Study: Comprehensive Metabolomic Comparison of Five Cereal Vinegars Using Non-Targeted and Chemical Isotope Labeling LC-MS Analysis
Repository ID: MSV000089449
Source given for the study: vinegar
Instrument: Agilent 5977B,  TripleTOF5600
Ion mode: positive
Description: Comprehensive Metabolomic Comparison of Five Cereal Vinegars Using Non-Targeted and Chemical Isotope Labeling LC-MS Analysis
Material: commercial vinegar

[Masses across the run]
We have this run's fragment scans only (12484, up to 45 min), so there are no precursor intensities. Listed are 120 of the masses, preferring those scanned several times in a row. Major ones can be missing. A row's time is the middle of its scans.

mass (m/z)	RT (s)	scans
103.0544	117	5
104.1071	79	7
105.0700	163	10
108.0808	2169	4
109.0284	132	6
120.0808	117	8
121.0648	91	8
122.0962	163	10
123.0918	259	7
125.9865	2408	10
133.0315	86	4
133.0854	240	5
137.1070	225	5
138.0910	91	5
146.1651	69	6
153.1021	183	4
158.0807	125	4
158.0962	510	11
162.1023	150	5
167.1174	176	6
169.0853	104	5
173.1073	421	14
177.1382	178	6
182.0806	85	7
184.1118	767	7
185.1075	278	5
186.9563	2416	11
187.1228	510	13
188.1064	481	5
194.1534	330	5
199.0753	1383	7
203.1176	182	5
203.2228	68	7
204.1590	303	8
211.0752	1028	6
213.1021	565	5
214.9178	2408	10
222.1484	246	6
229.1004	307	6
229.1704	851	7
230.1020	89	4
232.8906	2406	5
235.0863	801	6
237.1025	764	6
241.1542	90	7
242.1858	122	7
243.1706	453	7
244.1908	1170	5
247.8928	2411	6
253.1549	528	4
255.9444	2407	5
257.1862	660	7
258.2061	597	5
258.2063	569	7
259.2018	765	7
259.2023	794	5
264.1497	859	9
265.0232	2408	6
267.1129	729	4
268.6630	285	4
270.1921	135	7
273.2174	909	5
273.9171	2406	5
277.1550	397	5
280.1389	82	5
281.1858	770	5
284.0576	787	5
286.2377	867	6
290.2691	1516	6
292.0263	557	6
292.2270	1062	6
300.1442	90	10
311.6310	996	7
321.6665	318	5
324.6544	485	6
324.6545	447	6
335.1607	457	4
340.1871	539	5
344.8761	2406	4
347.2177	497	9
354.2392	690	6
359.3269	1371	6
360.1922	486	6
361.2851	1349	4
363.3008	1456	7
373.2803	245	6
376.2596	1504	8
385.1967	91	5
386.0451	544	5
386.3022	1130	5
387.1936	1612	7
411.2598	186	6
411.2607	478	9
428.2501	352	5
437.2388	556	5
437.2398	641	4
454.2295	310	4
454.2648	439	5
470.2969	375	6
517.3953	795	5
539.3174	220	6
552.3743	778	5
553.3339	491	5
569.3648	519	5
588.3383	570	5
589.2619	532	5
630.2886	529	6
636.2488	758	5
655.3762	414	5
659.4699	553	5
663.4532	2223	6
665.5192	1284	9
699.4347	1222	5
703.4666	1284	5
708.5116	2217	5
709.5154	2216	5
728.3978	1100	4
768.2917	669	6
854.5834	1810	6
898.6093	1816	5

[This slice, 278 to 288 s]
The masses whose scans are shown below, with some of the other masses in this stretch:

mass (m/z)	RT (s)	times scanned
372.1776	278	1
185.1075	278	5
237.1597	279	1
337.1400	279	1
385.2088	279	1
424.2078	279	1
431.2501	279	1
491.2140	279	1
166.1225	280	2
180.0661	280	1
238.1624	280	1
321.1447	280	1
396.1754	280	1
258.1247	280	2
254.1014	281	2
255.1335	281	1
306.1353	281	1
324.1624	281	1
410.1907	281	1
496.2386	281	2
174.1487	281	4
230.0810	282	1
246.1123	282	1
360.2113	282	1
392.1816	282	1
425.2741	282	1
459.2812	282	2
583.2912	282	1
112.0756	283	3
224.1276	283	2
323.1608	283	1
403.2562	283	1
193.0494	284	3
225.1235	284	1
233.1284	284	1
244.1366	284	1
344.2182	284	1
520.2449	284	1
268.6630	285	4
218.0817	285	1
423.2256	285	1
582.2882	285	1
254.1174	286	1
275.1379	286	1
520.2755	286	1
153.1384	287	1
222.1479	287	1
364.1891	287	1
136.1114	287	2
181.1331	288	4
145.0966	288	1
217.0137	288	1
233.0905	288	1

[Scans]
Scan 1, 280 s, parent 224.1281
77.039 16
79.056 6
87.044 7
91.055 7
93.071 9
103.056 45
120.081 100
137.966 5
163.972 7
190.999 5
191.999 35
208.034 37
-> Composition C12H18NO3+; not identified further. Much of the strong signal is not assigned to this ion.

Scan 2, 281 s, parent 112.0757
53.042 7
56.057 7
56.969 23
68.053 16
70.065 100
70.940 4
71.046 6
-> Composition C6H10NO+; not identified further. A better scan would help confirm this. Confidence 0.97.

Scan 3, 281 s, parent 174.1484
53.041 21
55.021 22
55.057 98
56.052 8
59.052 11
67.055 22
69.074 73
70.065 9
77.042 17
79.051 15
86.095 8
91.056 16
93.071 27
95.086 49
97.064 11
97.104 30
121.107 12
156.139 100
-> Losses from the precursor: H2O to 156.139. Low-mass fragments fit 156.139 C9H18NO+, 70.065 C4H8N+.

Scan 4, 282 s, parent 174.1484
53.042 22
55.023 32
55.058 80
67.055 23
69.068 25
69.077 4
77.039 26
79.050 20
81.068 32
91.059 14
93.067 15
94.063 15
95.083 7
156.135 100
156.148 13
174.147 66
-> Unassigned.

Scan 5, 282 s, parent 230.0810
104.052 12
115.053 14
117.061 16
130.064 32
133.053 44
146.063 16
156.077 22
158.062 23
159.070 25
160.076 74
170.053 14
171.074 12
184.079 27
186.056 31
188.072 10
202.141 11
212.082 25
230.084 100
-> Candidate ion formulas, none certain: C13H12NO3+ 0.83. If right, neutral C13H11NO3, [M+H]+.

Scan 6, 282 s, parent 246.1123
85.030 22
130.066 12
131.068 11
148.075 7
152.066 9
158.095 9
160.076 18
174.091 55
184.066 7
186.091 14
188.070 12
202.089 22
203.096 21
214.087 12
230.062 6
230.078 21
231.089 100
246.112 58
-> Composition C14H16NO3+; not identified further. Possibly formed in the source. Confidence 1.00.

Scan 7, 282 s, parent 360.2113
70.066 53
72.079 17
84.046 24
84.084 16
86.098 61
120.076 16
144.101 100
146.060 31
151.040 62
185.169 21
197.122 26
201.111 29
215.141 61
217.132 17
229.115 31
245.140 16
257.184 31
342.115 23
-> Tentative composition C16H30N3O6+. A better scan would help confirm this.

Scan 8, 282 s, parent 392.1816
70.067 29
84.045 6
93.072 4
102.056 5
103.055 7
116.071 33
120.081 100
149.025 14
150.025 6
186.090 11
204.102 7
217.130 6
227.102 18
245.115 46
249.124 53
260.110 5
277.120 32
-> [M+H]+ of C19H25N3O6; probably Phe-Glu-Pro, NC(Cc1ccccc1)C(=O)NC(CCC(=O)O)C(=O)N1CCCC1C(=O)O or a near isomer. Confidence 0.73. Likely class: Carboxylic acids and derivatives.

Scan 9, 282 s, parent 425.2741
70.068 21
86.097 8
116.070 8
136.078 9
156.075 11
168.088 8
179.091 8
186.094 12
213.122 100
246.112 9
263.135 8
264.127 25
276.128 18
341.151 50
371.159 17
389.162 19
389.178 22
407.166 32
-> Low-mass fragments fit 116.070 C5H10NO2+, 86.097 C5H12N+.

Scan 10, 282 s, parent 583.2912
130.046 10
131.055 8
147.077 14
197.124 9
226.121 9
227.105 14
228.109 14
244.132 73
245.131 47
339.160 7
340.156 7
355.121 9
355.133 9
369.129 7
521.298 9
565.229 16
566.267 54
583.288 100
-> Candidate ion formulas, none certain: C29H44N4NaO5S+ 0.19. Losses from the precursor: NH3 to 566.267.

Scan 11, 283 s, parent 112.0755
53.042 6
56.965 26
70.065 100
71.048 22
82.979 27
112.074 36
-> Composition C6H10NO+; not identified further. Confidence 0.99.
Possible structures for C6H9NO [M+H]+ (probability):
  6% N-Acetyl-2,3-dihydro-1H-pyrrole, CC(=O)N1C=CCC1
  5% Cc1nc(C)c(C)o1
  89% not listed

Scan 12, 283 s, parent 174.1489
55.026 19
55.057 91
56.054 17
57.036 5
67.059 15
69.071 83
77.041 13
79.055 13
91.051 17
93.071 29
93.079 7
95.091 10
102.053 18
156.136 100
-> Tentative composition C9H20NO2+. This spectrum alone may not be enough to confirm it. Much of the strong signal is not assigned to this ion.

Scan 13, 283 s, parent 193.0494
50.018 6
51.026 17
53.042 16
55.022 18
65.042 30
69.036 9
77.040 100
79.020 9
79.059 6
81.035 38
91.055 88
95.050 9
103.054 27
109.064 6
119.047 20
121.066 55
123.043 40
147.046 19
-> Ion C10H9O4+, likely [M+H]+ of C10H8O4; structure open.

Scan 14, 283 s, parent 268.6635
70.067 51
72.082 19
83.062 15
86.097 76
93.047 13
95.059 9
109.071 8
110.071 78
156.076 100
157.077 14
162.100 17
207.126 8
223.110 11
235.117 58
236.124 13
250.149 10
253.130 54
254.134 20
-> No annotation.

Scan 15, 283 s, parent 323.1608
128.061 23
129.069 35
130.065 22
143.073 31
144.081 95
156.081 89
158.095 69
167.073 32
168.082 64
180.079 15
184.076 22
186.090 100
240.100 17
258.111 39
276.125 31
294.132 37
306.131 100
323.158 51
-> Ion C16H23N2O5+, likely [M+H]+ of C16H22N2O5; structure open. Confidence 0.97.
Possible structures for C16H22N2O5 [M+H]+ (probability):
  6% OCC(O)C(O)C(O)C(O)C1NCCc2c1[nH]c1ccccc21 (in silico)
  4% NCCc1c(C2OC(CO)C(O)C(O)C2O)[nH]c2ccccc12 (in silico)
  90% not listed

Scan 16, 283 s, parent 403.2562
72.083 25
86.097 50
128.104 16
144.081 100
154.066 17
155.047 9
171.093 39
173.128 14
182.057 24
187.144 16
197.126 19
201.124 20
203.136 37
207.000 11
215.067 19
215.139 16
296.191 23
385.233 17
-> Low-mass fragments fit 144.081 C10H10N+, 86.097 C5H12N+. Possible markers: 86.097 (leucine or isoleucine immonium).

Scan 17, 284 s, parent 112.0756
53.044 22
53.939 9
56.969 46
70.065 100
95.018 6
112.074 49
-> Composition C6H10NO+; not identified further. Confidence 0.99.
Possible structures for C6H9NO [M+H]+ (probability):
  6% N-Acetyl-2,3-dihydro-1H-pyrrole, CC(=O)N1C=CCC1
  5% Cc1nc(C)c(C)o1
  89% not listed

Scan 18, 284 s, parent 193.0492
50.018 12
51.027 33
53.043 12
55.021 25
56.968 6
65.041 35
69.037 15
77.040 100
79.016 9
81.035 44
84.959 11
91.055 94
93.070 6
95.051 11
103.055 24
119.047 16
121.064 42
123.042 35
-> Tentative composition C10H9O4+. This spectrum alone may not be enough to confirm it.

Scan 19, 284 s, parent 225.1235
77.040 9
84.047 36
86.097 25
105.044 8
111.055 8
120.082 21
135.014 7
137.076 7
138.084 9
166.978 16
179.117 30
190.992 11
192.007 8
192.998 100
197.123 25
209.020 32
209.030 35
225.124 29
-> Tentative composition C11H17N2O3+. Much of the strong signal is not assigned to this ion.

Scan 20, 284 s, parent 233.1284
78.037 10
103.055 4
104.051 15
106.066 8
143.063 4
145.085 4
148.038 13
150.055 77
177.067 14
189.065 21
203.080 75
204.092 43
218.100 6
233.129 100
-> Assigned ions: 203.080 C11H11N2O2+, 189.065 C10H9N2O2+, 150.055 C8H8NO2+. Tentative composition C13H17N2O2+. Confidence 0.69.

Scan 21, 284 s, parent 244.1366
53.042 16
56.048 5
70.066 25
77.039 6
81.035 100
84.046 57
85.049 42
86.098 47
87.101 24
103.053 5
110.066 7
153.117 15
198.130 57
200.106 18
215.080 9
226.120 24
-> Losses from the precursor: CH2O2 to 198.130. Low-mass fragments fit 70.066 C4H8N+. Possible markers: 70.066 (proline immonium).

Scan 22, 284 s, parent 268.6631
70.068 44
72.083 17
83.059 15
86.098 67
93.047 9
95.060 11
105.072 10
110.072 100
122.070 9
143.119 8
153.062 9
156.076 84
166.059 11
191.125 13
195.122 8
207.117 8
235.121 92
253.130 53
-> Unassigned.

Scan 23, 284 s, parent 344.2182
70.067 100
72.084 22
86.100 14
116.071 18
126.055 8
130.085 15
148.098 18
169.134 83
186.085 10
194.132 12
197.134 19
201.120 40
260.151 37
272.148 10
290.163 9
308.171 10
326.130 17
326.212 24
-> Fragments: 272.148 C13H22NO5+, 260.151 C12H22NO5+, 197.134 C15H17+, 169.134 C9H17N2O+, 130.085 C6H12NO2+, 116.071 C5H10NO2+. Tentative composition C16H30N3O5+.

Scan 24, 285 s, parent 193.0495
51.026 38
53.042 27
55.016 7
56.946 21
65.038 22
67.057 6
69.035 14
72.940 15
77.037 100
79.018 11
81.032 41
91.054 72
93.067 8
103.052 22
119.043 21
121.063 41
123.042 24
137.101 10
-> Low-mass fragments fit 91.054 C7H7+, 79.018 C5H3O+. Possible markers: 91.054 (benzyl or tropylium).

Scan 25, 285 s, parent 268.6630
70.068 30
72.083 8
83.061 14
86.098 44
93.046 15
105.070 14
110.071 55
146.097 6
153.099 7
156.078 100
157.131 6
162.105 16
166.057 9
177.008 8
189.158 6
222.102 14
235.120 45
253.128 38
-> Unassigned.

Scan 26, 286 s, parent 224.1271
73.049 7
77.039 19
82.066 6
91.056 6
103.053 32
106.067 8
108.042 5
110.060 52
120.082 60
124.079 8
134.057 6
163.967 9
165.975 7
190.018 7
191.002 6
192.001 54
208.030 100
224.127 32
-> Composition C12H18NO3+; not identified further. A better scan would help confirm this.

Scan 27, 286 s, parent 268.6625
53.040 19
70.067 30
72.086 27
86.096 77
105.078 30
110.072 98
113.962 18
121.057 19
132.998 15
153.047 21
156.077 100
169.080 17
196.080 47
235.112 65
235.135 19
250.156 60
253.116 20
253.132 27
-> No annotation.

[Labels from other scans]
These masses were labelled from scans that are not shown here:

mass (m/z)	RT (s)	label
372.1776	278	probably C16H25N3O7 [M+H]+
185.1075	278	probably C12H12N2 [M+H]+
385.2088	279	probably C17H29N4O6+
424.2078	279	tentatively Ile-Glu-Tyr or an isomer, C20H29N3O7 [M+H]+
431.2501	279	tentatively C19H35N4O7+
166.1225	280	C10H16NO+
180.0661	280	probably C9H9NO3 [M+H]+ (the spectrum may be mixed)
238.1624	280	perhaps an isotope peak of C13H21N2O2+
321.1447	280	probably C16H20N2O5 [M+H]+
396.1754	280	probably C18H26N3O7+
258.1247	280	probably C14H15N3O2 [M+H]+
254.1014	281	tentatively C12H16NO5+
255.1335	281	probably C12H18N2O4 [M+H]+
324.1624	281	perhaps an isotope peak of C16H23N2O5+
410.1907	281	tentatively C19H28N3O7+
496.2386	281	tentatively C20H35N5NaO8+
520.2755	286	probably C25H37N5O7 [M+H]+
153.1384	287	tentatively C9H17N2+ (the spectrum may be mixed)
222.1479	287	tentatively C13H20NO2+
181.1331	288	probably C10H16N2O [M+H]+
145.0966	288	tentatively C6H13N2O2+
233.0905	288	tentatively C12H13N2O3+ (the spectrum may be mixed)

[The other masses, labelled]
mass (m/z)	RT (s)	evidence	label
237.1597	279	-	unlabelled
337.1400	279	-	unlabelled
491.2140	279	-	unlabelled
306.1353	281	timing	probably [M+H-NH3]+ of the molecule that gives 323.1608 (C16H22N2O5)
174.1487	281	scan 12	tentatively C9H20NO2+ (the spectrum may be mixed)
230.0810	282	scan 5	unlabelled
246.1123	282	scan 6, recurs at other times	C14H16NO3+ (perhaps background, or a peak's tail)
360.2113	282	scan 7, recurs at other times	tentatively C16H30N3O6+ (perhaps background, or a peak's tail)
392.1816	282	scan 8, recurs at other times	likely Phe-Glu-Pro or an isomer, C19H25N3O6 [M+H]+ (perhaps background, or a peak's tail)
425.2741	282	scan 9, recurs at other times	unlabelled (perhaps background, or a peak's tail)
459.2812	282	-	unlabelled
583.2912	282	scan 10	unlabelled
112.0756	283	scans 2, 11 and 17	probably C6H10NO+
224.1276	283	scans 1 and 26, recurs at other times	probably C12H18NO3+ (the spectrum may be mixed) (perhaps background, or a peak's tail)
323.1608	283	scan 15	probably C16H22N2O5 [M+H]+
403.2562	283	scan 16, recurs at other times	unlabelled (perhaps background, or a peak's tail)
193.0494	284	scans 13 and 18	probably C10H8O4 [M+H]+
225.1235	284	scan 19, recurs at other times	tentatively C11H17N2O3+ (the spectrum may be mixed) (perhaps background, or a peak's tail)
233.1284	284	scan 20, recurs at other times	tentatively C13H17N2O2+ (perhaps background, or a peak's tail)
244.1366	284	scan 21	unlabelled
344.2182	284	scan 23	tentatively C16H30N3O5+
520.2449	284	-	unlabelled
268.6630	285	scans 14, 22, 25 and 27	unlabelled
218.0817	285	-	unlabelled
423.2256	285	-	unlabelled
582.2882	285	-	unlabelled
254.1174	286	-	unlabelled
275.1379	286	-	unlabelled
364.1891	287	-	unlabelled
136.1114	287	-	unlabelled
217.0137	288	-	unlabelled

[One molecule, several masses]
- At 283 s, 2 masses probably come from one molecule, C16H22N2O5: 323.1608 [M+H]+ and 306.1353 [M+H-NH3]+.